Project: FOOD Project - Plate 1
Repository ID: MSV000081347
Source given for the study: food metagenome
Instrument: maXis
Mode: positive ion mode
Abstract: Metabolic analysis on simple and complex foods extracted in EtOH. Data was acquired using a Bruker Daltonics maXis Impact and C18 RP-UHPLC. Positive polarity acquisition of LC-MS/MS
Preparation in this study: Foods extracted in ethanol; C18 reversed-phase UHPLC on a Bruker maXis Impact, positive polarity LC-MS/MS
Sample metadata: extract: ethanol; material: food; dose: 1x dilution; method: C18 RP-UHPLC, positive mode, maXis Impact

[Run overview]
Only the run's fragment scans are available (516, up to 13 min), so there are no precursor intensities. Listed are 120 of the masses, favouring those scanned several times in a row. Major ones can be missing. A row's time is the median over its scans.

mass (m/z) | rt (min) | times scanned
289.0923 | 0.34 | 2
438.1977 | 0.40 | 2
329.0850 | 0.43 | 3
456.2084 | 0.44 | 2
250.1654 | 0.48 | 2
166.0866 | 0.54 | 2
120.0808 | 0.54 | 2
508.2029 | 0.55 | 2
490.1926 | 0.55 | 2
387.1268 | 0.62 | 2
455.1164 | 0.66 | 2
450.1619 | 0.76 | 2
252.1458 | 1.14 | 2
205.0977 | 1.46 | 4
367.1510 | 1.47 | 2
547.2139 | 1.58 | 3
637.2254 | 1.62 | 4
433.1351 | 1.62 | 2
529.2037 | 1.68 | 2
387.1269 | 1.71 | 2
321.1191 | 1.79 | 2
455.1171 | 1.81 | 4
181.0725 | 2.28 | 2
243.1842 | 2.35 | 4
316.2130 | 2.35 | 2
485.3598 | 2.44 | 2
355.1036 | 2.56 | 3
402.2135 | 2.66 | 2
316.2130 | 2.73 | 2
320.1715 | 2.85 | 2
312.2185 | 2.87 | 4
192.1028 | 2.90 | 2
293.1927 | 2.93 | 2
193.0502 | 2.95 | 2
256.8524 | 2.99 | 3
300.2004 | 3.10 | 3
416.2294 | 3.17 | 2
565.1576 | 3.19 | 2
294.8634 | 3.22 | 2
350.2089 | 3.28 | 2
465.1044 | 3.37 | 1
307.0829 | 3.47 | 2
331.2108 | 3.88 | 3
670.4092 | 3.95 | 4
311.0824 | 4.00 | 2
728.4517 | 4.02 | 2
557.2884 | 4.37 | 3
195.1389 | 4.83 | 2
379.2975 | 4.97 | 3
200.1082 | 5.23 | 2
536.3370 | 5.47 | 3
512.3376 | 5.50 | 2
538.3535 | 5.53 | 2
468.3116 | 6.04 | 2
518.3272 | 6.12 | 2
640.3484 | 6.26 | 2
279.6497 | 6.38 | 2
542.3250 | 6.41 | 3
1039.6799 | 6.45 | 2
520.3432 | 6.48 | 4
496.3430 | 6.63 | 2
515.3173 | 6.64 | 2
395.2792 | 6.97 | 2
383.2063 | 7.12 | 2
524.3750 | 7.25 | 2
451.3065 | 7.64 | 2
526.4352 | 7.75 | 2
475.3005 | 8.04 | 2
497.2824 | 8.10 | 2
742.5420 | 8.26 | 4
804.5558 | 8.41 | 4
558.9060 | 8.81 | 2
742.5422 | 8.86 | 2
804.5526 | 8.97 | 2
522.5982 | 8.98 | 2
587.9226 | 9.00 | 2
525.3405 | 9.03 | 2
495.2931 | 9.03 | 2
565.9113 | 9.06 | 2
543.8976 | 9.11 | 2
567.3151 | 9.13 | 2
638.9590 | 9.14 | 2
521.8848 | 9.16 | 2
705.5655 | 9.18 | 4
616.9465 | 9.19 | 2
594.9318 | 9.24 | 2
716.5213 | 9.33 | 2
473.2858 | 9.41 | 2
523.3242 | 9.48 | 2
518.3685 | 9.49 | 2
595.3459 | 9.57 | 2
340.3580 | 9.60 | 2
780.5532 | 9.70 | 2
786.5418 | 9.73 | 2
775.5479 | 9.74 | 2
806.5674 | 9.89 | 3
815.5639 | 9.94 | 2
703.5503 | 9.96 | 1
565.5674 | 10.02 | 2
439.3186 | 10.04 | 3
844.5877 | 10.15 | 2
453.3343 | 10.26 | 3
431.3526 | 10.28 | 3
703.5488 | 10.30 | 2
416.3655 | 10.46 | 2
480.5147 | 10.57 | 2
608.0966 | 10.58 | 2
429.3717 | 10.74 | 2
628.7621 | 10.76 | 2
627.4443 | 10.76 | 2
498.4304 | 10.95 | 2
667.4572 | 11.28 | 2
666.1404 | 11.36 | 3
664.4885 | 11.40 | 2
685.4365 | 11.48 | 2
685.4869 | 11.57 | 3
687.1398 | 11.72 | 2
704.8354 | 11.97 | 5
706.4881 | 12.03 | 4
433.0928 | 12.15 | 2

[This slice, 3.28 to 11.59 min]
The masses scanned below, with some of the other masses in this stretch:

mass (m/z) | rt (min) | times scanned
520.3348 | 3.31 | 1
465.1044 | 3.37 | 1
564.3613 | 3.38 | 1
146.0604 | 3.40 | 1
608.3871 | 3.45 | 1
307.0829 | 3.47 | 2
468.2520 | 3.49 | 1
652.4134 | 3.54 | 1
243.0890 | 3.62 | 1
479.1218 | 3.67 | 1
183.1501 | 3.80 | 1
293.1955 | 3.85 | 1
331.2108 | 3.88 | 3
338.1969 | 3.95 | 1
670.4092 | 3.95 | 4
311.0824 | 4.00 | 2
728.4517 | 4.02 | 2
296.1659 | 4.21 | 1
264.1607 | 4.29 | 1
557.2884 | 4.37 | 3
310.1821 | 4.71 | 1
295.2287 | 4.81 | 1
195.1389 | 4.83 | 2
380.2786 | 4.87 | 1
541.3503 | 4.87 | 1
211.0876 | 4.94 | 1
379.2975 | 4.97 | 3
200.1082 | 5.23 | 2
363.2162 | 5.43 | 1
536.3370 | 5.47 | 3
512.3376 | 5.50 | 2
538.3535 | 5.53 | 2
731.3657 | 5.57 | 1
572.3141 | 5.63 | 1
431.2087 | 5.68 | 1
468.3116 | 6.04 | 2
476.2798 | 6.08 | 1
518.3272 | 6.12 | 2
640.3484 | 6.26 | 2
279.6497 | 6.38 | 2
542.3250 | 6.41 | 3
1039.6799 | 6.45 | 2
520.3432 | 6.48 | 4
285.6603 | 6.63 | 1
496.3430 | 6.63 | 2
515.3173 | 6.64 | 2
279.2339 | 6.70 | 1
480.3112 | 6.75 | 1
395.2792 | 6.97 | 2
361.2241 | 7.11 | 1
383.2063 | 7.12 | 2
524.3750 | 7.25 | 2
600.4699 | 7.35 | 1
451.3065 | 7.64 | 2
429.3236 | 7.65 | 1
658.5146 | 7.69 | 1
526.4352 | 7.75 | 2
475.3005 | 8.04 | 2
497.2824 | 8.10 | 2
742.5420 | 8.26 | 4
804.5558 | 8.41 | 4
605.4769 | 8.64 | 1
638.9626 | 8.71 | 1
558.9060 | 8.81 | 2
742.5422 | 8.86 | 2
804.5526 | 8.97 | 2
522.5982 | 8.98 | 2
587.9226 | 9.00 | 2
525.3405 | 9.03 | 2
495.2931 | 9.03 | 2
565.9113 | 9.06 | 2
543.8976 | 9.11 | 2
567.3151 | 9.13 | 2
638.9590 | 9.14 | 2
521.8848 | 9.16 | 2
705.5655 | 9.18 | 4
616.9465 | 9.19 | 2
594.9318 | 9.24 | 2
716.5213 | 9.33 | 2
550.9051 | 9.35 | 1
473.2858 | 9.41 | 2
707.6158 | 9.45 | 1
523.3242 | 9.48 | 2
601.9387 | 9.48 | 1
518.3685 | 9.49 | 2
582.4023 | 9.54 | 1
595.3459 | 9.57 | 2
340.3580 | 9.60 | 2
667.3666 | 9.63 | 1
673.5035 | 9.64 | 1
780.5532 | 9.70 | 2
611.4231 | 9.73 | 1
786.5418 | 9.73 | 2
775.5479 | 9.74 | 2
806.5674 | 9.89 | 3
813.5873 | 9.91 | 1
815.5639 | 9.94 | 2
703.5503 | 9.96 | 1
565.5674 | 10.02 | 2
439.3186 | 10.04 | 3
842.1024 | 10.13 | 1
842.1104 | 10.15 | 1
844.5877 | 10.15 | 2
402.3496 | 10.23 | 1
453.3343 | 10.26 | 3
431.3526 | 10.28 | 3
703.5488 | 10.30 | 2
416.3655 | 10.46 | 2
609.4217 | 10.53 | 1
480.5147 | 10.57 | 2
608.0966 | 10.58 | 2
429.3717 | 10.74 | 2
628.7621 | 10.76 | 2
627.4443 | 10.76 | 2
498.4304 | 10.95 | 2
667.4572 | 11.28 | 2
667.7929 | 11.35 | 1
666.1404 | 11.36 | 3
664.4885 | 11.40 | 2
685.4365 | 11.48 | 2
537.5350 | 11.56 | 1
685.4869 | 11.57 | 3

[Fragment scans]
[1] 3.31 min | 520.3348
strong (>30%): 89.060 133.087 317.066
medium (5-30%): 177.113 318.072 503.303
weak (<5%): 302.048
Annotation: Best ion formula, uncertain: C22H50NO12+. Much of the strong signal is not assigned to this ion.

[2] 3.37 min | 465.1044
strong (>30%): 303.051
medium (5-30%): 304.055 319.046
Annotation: The ion is C21H21O12+. Estimated probability 1.00.
Fragment ions: 319.046 = C15H11O8+; 303.051 = C15H11O7+

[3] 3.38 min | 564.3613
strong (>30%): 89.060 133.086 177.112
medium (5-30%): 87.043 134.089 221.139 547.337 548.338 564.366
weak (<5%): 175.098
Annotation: Level 2: dodecaethylene glycol | C24H50O13 | [M+NH4]+ | OCCOCCOCCOCCOCCOCCOCCOCCOCCOCCOCCOCCO.
Fragment ions: 564.366 = C24H54NO13+ precursor; 547.337 = C24H51O13+; 221.139 = C10H21O5+ (*CCOCCOCCOCCOCCO); 177.112 = C8H17O4+ (*CCOCCOCCOCCO); 175.098 = C8H15O4+; 133.086 = C6H13O3+ (*CCOCCOCCO); 89.060 = C4H9O2+ (*CCOCCO); 87.043 = C4H7O2+

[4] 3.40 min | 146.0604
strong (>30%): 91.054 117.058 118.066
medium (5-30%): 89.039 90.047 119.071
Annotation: The ion is C9H8NO+. Estimated probability 1.00.
Fragment ions: 118.066 = C8H8N+; 91.054 = C7H7+; 89.039 = C7H5+

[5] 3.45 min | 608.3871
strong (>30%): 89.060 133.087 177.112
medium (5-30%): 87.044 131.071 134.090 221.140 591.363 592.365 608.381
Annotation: Level 3: C26H54O14 | [M+NH4]+ | HO-PEG13-OH or isomer | OCCOCCOCCOCCOCCOCCOCCOCCOCCOCCOCCOCCOCCO.
Fragment ions: 608.381 = C26H58NO14+ precursor; 221.140 = C10H21O5+; 177.112 = C8H17O4+; 133.087 = C6H13O3+; 89.060 = C4H9O2+; 87.044 = C4H7O2+

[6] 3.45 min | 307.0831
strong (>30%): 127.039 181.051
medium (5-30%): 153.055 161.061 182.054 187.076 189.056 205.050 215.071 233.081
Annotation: Likely formula C15H14O7 ([M+H]+, ion C15H15O7+). Estimated probability 0.78.
Fragment ions: 233.081 = C13H13O4+; 215.071 = C13H11O3+; 205.050 = C11H9O4+; 189.056 = C11H9O3+; 187.076 = C12H11O2+; 181.051 = C9H9O4+; 161.061 = C10H9O2+; 153.055 = C8H9O3+; 127.039 = C6H7O3+

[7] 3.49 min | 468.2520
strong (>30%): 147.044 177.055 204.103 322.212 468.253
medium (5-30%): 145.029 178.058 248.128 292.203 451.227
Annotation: The ion is C26H34N3O5+. Estimated probability 1.00.
Fragment ions: 468.253 = C26H34N3O5+ precursor; 451.227 = C26H31N2O5+; 322.212 = C17H28N3O3+; 292.203 = C16H26N3O2+; 248.128 = C14H18NO3+; 204.103 = C12H14NO2+; 177.055 = C10H9O3+; 147.044 = C9H7O2+; 145.029 = C9H5O2+

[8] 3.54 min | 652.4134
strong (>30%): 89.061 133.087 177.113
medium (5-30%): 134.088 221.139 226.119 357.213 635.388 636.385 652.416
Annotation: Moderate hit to HO-PEG14-OH, OCCOCCOCCOCCOCCOCCOCCOCCOCCOCCOCCOCCOCCOCCO; C28H58O15 as [M+NH4]+. The formula is firmer than the structure.
Fragment ions: 652.416 = C28H62NO15+ precursor; 635.388 = C28H59O15+; 221.139 = C10H21O5+; 177.113 = C8H17O4+; 133.087 = C6H13O3+; 89.061 = C4H9O2+

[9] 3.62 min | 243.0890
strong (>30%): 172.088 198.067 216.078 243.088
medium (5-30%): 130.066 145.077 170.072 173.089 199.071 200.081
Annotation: Level 2: lumichrome | C12H10N4O2 | [M+H]+ | Cc1cc2nc3[nH]c(=O)[nH]c(=O)c3nc2cc1C.
Fragment ions: 243.088 = C12H11N4O2+ precursor; 216.078 = C11H10N3O2+; 200.081 = C11H10N3O+; 198.067 = C11H8N3O+; 172.088 = C10H10N3+; 170.072 = C10H8N3+; 145.077 = C9H9N2+; 130.066 = C9H8N+

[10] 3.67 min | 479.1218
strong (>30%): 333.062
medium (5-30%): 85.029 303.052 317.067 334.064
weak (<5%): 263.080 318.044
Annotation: The ion is C22H23O12+. Estimated probability 1.00.
Fragment ions: 333.062 = C16H13O8+; 317.067 = C16H13O7+; 303.052 = C15H11O7+; 85.029 = C4H5O2+

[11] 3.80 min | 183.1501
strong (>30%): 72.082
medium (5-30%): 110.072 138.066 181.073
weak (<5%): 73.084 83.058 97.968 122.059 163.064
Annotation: Best ion formula, uncertain: C10H19N2O+. Estimated probability 0.84.
Fragment ions: 72.082 = C4H10N+

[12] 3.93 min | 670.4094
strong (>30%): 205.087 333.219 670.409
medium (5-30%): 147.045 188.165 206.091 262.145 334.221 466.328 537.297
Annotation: Best ion formula, uncertain: C37H56N3O8+. Estimated probability 0.59.
Fragment ions: 670.409 = C37H56N3O8+ precursor; 537.297 = C31H41N2O6+; 466.328 = C25H44N3O5+; 333.219 = C19H29N2O3+; 262.145 = C15H20NO3+; 205.087 = C12H13O3+; 188.165 = C10H22NO2+; 147.045 = C9H7O2+

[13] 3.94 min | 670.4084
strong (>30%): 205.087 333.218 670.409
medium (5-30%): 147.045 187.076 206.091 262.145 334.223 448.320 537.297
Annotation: Best ion formula, uncertain: C37H56N3O8+. Estimated probability 0.59.
Fragment ions: 670.409 = C37H56N3O8+ precursor; 537.297 = C31H41N2O6+; 333.218 = C19H29N2O3+; 262.145 = C15H20NO3+; 205.087 = C12H13O3+; 187.076 = C12H11O2+; 147.045 = C9H7O2+

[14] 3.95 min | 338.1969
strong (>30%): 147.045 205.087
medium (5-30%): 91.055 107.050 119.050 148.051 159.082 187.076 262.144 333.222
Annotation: Best ion formula, uncertain: C18H28NO5+. Estimated probability 0.54.
Fragment ions: 262.144 = C15H20NO3+; 205.087 = C12H13O3+; 159.082 = C11H11O+; 147.045 = C9H7O2+; 119.050 = C8H7O+; 107.050 = C7H7O+; 91.055 = C7H7+

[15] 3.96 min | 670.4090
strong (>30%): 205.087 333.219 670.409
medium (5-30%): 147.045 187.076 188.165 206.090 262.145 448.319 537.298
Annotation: Formula candidates: C37H56N3O8+, score 0.11.

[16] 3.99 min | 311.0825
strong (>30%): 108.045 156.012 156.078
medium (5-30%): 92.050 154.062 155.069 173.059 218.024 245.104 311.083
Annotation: [M+H]+ of C12H14N4O4S, probably Sulfadimethoxine, COc1cc(NS(=O)(=O)c2ccc(N)cc2)nc(OC)n1. Estimated probability 0.79.
Fragment ions: 311.083 = C12H15N4O4S+ precursor; 245.104 = C12H13N4O2+; 218.024 = C6H8N3O4S+ (*S(=O)(=O)Nc1cc(OC)nc(OC)n1); 156.078 = C6H10N3O2+ (*Nc1cc(OC)nc(OC)n1); 156.012 = C6H6NO2S+ (*S(=O)(=O)c1ccc(N)cc1); 154.062 = C6H8N3O2+ (*Nc1cc(OC)nc(OC)n1); 108.045 = C6H6NO+; 92.050 = C6H6N+ (*c1ccc(N)cc1)
Possible structures for C12H14N4O4S [M+H]+ (probability): Sulfadimethoxine, COc1cc(NS(=O)(=O)c2ccc(N)cc2)nc(OC)n1, p=79%; sulphamoprine, COc1cc(OC)nc(NS(=O)(=O)c2ccc(N)cc2)n1, p=9%; Sulfadoxine, COc1ncnc(NS(=O)(=O)c2ccc(N)cc2)c1OC, p=5%; none of these, p=7%

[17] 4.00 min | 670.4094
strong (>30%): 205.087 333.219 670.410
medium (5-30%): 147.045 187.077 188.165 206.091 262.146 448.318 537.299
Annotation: Best ion formula, uncertain: C37H56N3O8+. Estimated probability 0.59.
Fragment ions: 670.410 = C37H56N3O8+ precursor; 448.318 = C25H42N3O4+; 333.219 = C19H29N2O3+; 262.146 = C15H20NO3+; 205.087 = C12H13O3+; 188.165 = C10H22NO2+; 187.077 = C12H11O2+; 147.045 = C9H7O2+

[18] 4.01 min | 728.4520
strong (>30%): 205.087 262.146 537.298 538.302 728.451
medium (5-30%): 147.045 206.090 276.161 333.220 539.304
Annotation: Formula candidates: C38H67NO10P+, score 0.33.

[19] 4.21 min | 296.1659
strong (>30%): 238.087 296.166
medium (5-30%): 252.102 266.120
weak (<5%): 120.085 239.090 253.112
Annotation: Likely formula C19H21NO2 ([M+H]+, ion C19H22NO2+). Estimated probability 0.88.
Fragment ions: 296.166 = C19H22NO2+ precursor; 266.120 = C17H16NO2+; 252.102 = C16H14NO2+; 238.087 = C15H12NO2+

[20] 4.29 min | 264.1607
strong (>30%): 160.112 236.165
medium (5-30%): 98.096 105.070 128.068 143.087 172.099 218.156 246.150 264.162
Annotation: Likely formula C15H21NO3 ([M+H]+, ion C15H22NO3+). Estimated probability 0.92.
Fragment ions: 264.162 = C15H22NO3+ precursor; 246.150 = C15H20NO2+; 236.165 = C14H22NO2+; 218.156 = C14H20NO+; 160.112 = C11H14N+; 143.087 = C11H11+; 105.070 = C8H9+; 98.096 = C6H12N+
Possible structures (probability): 3-benzyl-4-(2-hydroxypropyl)-6-methylmorpholin-2-one, CC(O)CN1CC(C)OC(=O)C1Cc1ccccc1 as [M+H]+, p=45%; 2-[bis(2-hydroxypropyl)amino]-3-phenylpropanoic acid, CC(O)CN(CC(C)O)C(Cc1ccccc1)C(=O)O as [M+H-H2O]+, p=13%; none of these, p=42%

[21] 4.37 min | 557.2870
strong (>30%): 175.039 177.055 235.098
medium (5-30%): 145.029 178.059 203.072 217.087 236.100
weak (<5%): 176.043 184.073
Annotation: The ion is C30H41N2O8+. Estimated probability 0.91.
Fragment ions: 235.098 = C13H15O4+; 217.087 = C13H13O3+; 203.072 = C12H11O3+; 177.055 = C10H9O3+; 175.039 = C10H7O3+; 145.029 = C9H5O2+

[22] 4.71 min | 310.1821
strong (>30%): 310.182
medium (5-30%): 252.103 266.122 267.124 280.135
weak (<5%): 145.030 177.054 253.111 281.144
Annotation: The ion is C20H24NO2+. Estimated probability 0.96.
Fragment ions: 310.182 = C20H24NO2+ precursor; 280.135 = C18H18NO2+; 252.103 = C16H14NO2+; 145.030 = C9H5O2+

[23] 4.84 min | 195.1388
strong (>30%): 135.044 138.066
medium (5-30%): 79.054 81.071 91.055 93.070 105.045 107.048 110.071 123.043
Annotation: The ion is C12H19O2+. This scan alone may not settle the call.

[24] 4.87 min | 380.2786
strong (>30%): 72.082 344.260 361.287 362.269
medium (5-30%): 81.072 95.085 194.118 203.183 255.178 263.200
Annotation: Best ion formula, uncertain: C22H38NO4+. Estimated probability 0.54.
Fragment ions: 362.269 = C22H36NO3+; 344.260 = C22H34NO2+; 263.200 = C17H27O2+; 194.118 = C11H16NO2+; 95.085 = C7H11+; 72.082 = C4H10N+

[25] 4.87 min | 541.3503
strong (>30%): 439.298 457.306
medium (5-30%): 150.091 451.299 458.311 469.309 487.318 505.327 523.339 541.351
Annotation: Likely formula C28H48N2O8 ([M+H]+, ion C28H49N2O8+). Estimated probability 0.74.
Fragment ions: 541.351 = C28H49N2O8+ precursor; 523.339 = C28H47N2O7+; 505.327 = C28H45N2O6+; 487.318 = C28H43N2O5+; 469.309 = C28H41N2O4+; 451.299 = C28H39N2O3+; 439.298 = C27H39N2O3+; 150.091 = C9H12NO+

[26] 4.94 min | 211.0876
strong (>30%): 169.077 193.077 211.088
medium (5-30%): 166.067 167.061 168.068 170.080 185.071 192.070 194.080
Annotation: Putatively 1-acetyl beta carboline (C13H10N2O, [M+H]+): c1(C(C)=O)nccc2c1[nH]c1ccccc12.
Fragment ions: 211.088 = C13H11N2O+ precursor; 193.077 = C13H9N2+; 185.071 = C11H9N2O+; 169.077 = C11H9N2+; 167.061 = C11H7N2+

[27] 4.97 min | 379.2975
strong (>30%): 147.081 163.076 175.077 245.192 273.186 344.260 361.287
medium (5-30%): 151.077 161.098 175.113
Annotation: Likely formula C22H38N2O3 ([M+H]+, ion C22H39N2O3+). Estimated probability 0.77.
Fragment ions: 361.287 = C22H37N2O2+; 344.260 = C22H34NO2+; 245.192 = C17H25O+; 175.113 = C12H15O+; 175.077 = C11H11O2+; 163.076 = C10H11O2+; 161.098 = C11H13O+; 151.077 = C9H11O2+; 147.081 = C10H11O+

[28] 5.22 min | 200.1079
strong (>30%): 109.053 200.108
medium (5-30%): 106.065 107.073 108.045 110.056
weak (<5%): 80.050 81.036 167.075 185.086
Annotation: [M+H]+ of C13H13NO; a weak lead is 3-(4-methylanilino)phenol, Cc1ccc(Nc2cccc(O)c2)cc1 or something close to it. Estimated probability 0.51.
Fragment ions: 200.108 = C13H14NO+ precursor; 108.045 = C6H6NO+; 106.065 = C7H8N+

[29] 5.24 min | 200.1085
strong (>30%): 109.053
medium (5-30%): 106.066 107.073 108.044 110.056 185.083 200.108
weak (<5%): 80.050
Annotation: Likely formula C13H13NO ([M+H]+, ion C13H14NO+). Estimated probability 0.99.
Fragment ions: 200.108 = C13H14NO+ precursor; 108.044 = C6H6NO+; 106.066 = C7H8N+; 80.050 = C5H6N+

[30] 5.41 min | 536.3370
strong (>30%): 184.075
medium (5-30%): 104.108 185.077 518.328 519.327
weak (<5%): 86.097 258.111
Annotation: Likely formula C26H50NO8P ([M+H]+, ion C26H51NO8P+). Estimated probability 0.80. Class: Glycerophospholipids.
Fragment ions: 518.328 = C26H49NO7P+; 184.075 = C5H15NO4P+; 104.108 = C5H14NO+

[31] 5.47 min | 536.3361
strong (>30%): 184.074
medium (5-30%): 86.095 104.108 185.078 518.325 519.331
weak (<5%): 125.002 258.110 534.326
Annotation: Likely formula C26H50NO8P ([M+H]+, ion C26H51NO8P+). Estimated probability 0.79. Class: Glycerophospholipids.
Fragment ions: 518.325 = C26H49NO7P+; 184.074 = C5H15NO4P+; 104.108 = C5H14NO+

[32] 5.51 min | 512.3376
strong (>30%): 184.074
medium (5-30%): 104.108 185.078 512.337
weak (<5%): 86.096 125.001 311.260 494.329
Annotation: Tentatively the lipid LPC 16:0;O (C24H50NO8P, [M+H]+). Estimated probability 0.97.
Fragment ions: 512.337 = C24H51NO8P+ precursor; 494.329 = C24H49NO7P+; 184.074 = C5H15NO4P+; 125.001 = C2H6O4P+; 104.108 = C5H14NO+

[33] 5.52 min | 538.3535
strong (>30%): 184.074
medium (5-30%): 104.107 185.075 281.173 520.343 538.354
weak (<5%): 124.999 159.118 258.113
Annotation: Likely formula C26H52NO8P ([M+H]+, ion C26H53NO8P+). Estimated probability 0.98.
Fragment ions: 538.354 = C26H53NO8P+ precursor; 520.343 = C26H51NO7P+; 184.074 = C5H15NO4P+; 159.118 = C12H15+; 124.999 = C2H6O4P+; 104.107 = C5H14NO+

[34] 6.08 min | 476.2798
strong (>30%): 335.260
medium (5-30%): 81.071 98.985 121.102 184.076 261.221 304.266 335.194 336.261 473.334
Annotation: The ion is C23H43NO7P+. Estimated probability 1.00. Class: Glycerophospholipids.
Fragment ions: 335.260 = C21H35O3+; 304.266 = C20H34NO+; 261.221 = C18H29O+; 184.076 = C12H10NO+; 121.102 = C9H13+; 98.985 = H4O4P+; 81.071 = C6H9+

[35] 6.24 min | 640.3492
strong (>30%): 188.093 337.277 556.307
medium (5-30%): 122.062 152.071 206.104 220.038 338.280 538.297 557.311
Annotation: Likely formula C29H54NO12P ([M+H]+, ion C29H55NO12P+). Estimated probability 0.98. Class: Glycerophospholipids.
Fragment ions: 556.307 = C28H47NO8P+; 337.277 = C21H37O3+; 220.038 = C7H11NO5P+; 206.104 = C8H16NO5+; 188.093 = C8H14NO4+; 152.071 = C8H10NO2+; 122.062 = C7H8NO+
Possible structures for C29H54NO12P [M+H]+ (probability): CCCCCC=CCC=CCCCCCCCC(=O)OCC(O)COP(=O)(O)OCCNCC1(O)OCC(O)C(O)C1O, p=44%; CCCCCC=CCC=CCCCCCCCC(=O)OC(CO)COP(=O)(O)OCCNCC1(O)OCC(O)C(O)C1O, p=27%; Hexosyl LPE 18:2, CCCCCC=CCC=CCCCCCCCC(=O)OC(CO)COP(=O)(O)OCCNC1OC(CO)C(O)C(O)C1O, p=6%; none of these, p=23%

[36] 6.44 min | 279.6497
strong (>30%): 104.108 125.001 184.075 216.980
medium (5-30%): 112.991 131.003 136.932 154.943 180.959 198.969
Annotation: No confident match or formula.

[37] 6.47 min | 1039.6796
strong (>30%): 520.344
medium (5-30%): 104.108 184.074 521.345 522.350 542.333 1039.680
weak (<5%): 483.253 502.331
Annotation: Best ion formula, uncertain: C52H101N2O14P2+. Much of the strong signal is not assigned to this ion.

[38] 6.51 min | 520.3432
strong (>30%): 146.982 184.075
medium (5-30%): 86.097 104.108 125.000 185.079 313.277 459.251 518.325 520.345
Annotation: Tentatively the lipid LPC 18:2 (C26H50NO7P, [M+H]+). Estimated probability 0.54.
Fragment ions: 520.345 = C26H51NO7P+ precursor; 313.277 = C19H37O3+; 184.075 = C5H15NO4P+; 125.000 = C2H6O4P+; 104.108 = C5H14NO+; 86.097 = C5H12N+

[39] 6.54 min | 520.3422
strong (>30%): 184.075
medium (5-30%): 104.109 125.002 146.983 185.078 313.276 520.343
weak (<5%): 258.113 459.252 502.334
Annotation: Tentatively the lipid LPC 18:2 (C26H50NO7P, [M+H]+). Estimated probability 0.54.
Fragment ions: 520.343 = C26H51NO7P+ precursor; 502.334 = C26H49NO6P+; 313.276 = C19H37O3+; 258.113 = C15H16NO3+; 184.075 = C5H15NO4P+; 125.002 = C2H6O4P+; 104.109 = C5H14NO+

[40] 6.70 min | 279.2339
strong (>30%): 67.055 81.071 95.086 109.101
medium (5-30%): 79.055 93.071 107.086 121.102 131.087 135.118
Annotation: C18H30O2, seen as [M+H]+: FA 18:3.
Fragment ions: 135.118 = C10H15+; 131.087 = C10H11+; 121.102 = C9H13+; 109.101 = C8H13+; 107.086 = C8H11+; 95.086 = C7H11+; 93.071 = C7H9+; 81.071 = C6H9+; 79.055 = C6H7+; 67.055 = C5H7+

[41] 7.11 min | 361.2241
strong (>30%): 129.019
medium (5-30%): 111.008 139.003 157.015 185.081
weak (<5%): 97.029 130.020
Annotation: C18H32O7, seen as [M+H]+. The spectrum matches Tributyl citrate, CCCCOC(=O)CC(O)(CC(=O)OCCCC)C(=O)OCCCC (MSI level 2).
Fragment ions: 185.081 = C9H13O4+; 129.019 = C5H5O4+; 111.008 = C5H3O3+

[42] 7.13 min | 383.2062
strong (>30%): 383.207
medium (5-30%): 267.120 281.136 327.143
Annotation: Appears at about the same time as scan 41, and the two masses fit one molecule, C18H32O7, as [M+H]+ there and [M+Na]+ here. [M+Na]+ of C18H32O7, probably Tributyl citrate, CCCCOC(=O)CC(O)(CC(=O)OCCCC)C(=O)OCCCC. Estimated probability 0.78.
Fragment ions: 383.207 = C18H32NaO7+ precursor; 327.143 = C14H24NaO7+; 281.136 = C13H22NaO5+; 267.120 = C12H20NaO5+
Possible structures for C18H32O7 [M+Na]+ (probability): Tributyl citrate, CCCCOC(=O)CC(O)(CC(=O)OCCCC)C(=O)OCCCC, p=78%; tris(2-methylpropyl) 2-hydroxypropane-1,2,3-tricarboxylate, CC(C)COC(=O)CC(O)(CC(=O)OCC(C)C)C(=O)OCC(C)C, p=11%; none of these, p=11%

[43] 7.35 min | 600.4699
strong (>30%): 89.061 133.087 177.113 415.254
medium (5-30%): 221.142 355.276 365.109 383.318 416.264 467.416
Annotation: [M+NH4]+ of C30H62O10; probably Polidocanol, CCCCCCCCCCCCOCCOCCOCCOCCOCCOCCOCCOCCOCCO or a near isomer. Estimated probability 0.72.
Fragment ions: 415.254 = C18H39O10+; 177.113 = C8H17O4+; 133.087 = C6H13O3+; 89.061 = C4H9O2+

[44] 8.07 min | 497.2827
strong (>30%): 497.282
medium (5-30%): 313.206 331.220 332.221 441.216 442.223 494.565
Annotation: Likely formula C28H43O4P ([M+Na]+, ion C28H43NaO4P+). This ion alone may not settle the call. Estimated probability 0.80.
Fragment ions: 497.282 = C28H43NaO4P+ precursor; 441.216 = C24H35NaO4P+

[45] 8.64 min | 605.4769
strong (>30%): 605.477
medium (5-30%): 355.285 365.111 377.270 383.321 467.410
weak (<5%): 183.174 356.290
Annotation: Best ion formula, uncertain: C35H66NaO6+.
Fragment ions: 605.477 = C35H66NaO6+ precursor; 377.270 = C21H38NaO4+; 183.174 = C12H23O+

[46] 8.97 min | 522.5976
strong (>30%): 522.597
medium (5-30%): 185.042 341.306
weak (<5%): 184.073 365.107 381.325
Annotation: Best ion formula, uncertain: C36H76N+.

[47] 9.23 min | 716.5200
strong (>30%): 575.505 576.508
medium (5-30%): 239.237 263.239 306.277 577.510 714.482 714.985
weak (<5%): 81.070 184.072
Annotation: Best ion formula, uncertain: C39H75NO8P+. This scan alone may not settle the call. Estimated probability 0.89.
Fragment ions: 575.505 = C37H67O4+; 263.239 = C18H31O+; 239.237 = C16H31O+

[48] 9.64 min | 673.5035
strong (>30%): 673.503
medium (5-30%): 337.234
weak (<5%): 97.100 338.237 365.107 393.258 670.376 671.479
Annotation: Best ion formula, uncertain: C39H70NaO7+. This scan alone may not settle the call.

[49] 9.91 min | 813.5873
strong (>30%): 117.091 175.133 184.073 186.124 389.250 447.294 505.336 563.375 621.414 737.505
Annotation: Unassigned.

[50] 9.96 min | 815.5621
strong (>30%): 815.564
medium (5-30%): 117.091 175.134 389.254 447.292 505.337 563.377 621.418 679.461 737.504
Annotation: No confident match or formula.

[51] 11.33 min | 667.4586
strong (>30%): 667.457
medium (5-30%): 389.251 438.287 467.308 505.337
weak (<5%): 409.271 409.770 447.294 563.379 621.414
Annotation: Mass differences fit C2H6O to 621.414.

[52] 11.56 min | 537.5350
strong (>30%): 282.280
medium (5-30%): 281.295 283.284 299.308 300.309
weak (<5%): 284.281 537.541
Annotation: [M+H]+ of C34H68N2O2; a weak lead is N-[2-(hexadecanoylamino)ethyl]hexadecanamide, CCCCCCCCCCCCCCCC(=O)NCCNC(=O)CCCCCCCCCCCCCCC or something close to it. Estimated probability 0.68. Class: Fatty Acyls.
Fragment ions: 537.541 = C34H69N2O2+ precursor; 299.308 = C18H39N2O+; 282.280 = C18H36NO+; 281.295 = C18H37N2+

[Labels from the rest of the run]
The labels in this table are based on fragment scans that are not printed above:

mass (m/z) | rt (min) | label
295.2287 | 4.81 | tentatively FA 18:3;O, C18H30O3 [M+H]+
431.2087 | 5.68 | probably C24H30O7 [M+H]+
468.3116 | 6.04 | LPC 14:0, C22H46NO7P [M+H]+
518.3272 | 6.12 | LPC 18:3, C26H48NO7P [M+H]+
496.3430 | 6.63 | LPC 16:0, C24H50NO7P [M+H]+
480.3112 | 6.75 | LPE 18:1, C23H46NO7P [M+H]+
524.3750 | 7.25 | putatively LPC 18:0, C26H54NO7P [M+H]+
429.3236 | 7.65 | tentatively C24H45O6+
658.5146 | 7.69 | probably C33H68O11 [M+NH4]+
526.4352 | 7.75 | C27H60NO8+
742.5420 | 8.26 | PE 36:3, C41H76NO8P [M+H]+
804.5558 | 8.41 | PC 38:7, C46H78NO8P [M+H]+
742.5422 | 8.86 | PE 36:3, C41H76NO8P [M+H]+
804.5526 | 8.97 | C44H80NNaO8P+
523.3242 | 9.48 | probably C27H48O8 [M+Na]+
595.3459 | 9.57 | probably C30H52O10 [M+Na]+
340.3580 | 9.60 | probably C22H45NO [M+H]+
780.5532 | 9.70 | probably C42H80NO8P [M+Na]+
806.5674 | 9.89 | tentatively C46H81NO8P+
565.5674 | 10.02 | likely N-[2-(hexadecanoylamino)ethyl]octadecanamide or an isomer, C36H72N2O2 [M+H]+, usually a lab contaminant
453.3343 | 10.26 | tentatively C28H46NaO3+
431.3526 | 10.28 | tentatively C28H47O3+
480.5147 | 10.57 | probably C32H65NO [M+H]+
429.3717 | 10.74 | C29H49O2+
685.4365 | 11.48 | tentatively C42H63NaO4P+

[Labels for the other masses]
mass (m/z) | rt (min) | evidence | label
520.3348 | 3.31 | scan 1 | tentatively C22H50NO12+ (the spectrum may be mixed)
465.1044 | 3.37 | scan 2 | C21H21O12+
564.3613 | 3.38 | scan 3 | putatively dodecaethylene glycol, C24H50O13 [M+NH4]+, usually a lab contaminant
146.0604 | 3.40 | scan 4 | C9H8NO+
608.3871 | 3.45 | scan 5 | tentatively HO-PEG13-OH or an isomer, C26H54O14 [M+NH4]+, usually a lab contaminant
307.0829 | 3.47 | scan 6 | probably C15H14O7 [M+H]+
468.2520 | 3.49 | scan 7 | C26H34N3O5+
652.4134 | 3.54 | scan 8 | tentatively HO-PEG14-OH or an isomer, C28H58O15 [M+NH4]+, usually a lab contaminant
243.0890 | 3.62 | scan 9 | putatively lumichrome, C12H10N4O2 [M+H]+
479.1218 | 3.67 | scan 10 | C22H23O12+
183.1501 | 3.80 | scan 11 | tentatively C10H19N2O+
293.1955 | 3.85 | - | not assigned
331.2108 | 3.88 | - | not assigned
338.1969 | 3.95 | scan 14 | tentatively C18H28NO5+
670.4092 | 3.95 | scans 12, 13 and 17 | tentatively C37H56N3O8+
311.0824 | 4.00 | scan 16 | likely Sulfadimethoxine, C12H14N4O4S [M+H]+, often an added standard
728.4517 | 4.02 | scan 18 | not assigned
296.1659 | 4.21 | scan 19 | probably C19H21NO2 [M+H]+
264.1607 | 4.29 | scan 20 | probably C15H21NO3 [M+H]+
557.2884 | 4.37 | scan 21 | C30H41N2O8+
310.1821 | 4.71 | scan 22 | C20H24NO2+
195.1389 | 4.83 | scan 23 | probably C12H19O2+
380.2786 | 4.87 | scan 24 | tentatively C22H38NO4+
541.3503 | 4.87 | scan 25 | probably C28H48N2O8 [M+H]+
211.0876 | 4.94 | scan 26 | putatively 1-acetyl beta carboline, C13H10N2O [M+H]+
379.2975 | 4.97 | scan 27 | probably C22H38N2O3 [M+H]+
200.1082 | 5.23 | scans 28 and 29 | tentatively 3-(4-methylanilino)phenol or an isomer, C13H13NO [M+H]+
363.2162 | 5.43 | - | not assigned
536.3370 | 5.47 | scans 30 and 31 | probably C26H50NO8P [M+H]+
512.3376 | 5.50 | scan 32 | tentatively LPC 16:0;O, C24H50NO8P [M+H]+
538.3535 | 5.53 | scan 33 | probably C26H52NO8P [M+H]+
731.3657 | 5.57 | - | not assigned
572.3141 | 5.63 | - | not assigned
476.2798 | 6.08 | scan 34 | C23H43NO7P+
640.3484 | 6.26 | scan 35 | probably C29H54NO12P [M+H]+
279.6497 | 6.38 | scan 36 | not assigned
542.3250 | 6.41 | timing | probably [M+Na]+ of the molecule that gives 520.3432 (tentatively LPC 18:2)
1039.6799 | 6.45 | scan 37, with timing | probably [2M+H]+ of the molecule that gives 520.3432 (tentatively LPC 18:2)
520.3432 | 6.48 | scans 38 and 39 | tentatively LPC 18:2, C26H50NO7P [M+H]+
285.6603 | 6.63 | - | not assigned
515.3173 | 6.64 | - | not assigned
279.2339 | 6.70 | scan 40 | putatively FA 18:3, C18H30O2 [M+H]+
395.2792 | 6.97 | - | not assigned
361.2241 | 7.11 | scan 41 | putatively Tributyl citrate, C18H32O7 [M+H]+, usually a lab contaminant
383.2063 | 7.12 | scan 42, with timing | probably [M+Na]+ of the molecule that gives 361.2241 (putatively Tributyl citrate), usually a lab contaminant
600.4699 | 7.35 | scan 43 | likely Polidocanol or an isomer, C30H62O10 [M+NH4]+, usually a lab contaminant
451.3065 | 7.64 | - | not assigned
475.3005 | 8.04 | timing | probably [M+H]+ of the molecule that gives 497.2824 (C28H43O4P)
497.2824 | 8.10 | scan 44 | probably C28H43O4P [M+Na]+
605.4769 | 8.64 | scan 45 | tentatively C35H66NaO6+
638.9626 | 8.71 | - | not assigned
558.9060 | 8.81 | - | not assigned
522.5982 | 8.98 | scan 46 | tentatively C36H76N+
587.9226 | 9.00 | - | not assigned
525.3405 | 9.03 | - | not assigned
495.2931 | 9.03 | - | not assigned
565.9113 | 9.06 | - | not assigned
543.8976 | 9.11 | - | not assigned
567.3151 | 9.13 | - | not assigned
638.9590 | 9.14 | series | probably an ethoxylated polymer, one of a series with steps of C2H4O
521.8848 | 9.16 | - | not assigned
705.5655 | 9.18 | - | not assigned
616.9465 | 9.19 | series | probably an ethoxylated polymer, one of a series with steps of C2H4O
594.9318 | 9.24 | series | probably an ethoxylated polymer, one of a series with steps of C2H4O
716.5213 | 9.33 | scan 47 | tentatively C39H75NO8P+
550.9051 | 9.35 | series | probably an ethoxylated polymer, one of a series with steps of C2H4O
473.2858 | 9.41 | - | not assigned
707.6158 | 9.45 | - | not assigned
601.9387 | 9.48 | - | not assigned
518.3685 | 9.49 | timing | probably [M+NH4]+ of the molecule that gives 523.3242 (C27H48O8)
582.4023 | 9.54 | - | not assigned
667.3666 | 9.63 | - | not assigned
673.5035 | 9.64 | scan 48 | tentatively C39H70NaO7+
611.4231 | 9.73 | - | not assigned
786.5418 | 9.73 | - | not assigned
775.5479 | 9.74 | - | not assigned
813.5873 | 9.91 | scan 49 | not assigned
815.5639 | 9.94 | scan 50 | not assigned
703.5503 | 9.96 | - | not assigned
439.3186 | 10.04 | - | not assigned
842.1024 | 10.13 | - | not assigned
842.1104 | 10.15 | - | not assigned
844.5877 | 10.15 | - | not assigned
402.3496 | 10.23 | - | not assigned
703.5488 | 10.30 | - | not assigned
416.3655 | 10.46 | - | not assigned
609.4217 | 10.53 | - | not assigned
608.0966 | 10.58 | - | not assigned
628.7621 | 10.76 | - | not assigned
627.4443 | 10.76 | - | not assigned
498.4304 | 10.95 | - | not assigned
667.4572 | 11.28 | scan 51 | not assigned
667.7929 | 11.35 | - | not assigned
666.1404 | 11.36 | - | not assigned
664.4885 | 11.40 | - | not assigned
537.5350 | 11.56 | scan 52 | tentatively N-[2-(hexadecanoylamino)ethyl]hexadecanamide or an isomer, C34H68N2O2 [M+H]+, usually a lab contaminant
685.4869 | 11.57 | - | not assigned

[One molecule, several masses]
- At 6.48 min, 3 masses probably come from one molecule, tentatively LPC 18:2 (C26H50NO7P): 520.3432 [M+H]+, 542.3250 [M+Na]+ and 1039.6799 [2M+H]+.
- At 7.11 min, 2 masses probably come from one molecule, putatively Tributyl citrate (C18H32O7), usually a lab contaminant: 361.2241 [M+H]+ and 383.2063 [M+Na]+.
- At 8.10 min, 2 masses probably come from one molecule, C28H43O4P: 497.2824 [M+Na]+ and 475.3005 [M+H]+.
- At 9.48 min, 2 masses probably come from one molecule, C27H48O8: 523.3242 [M+Na]+ and 518.3685 [M+NH4]+.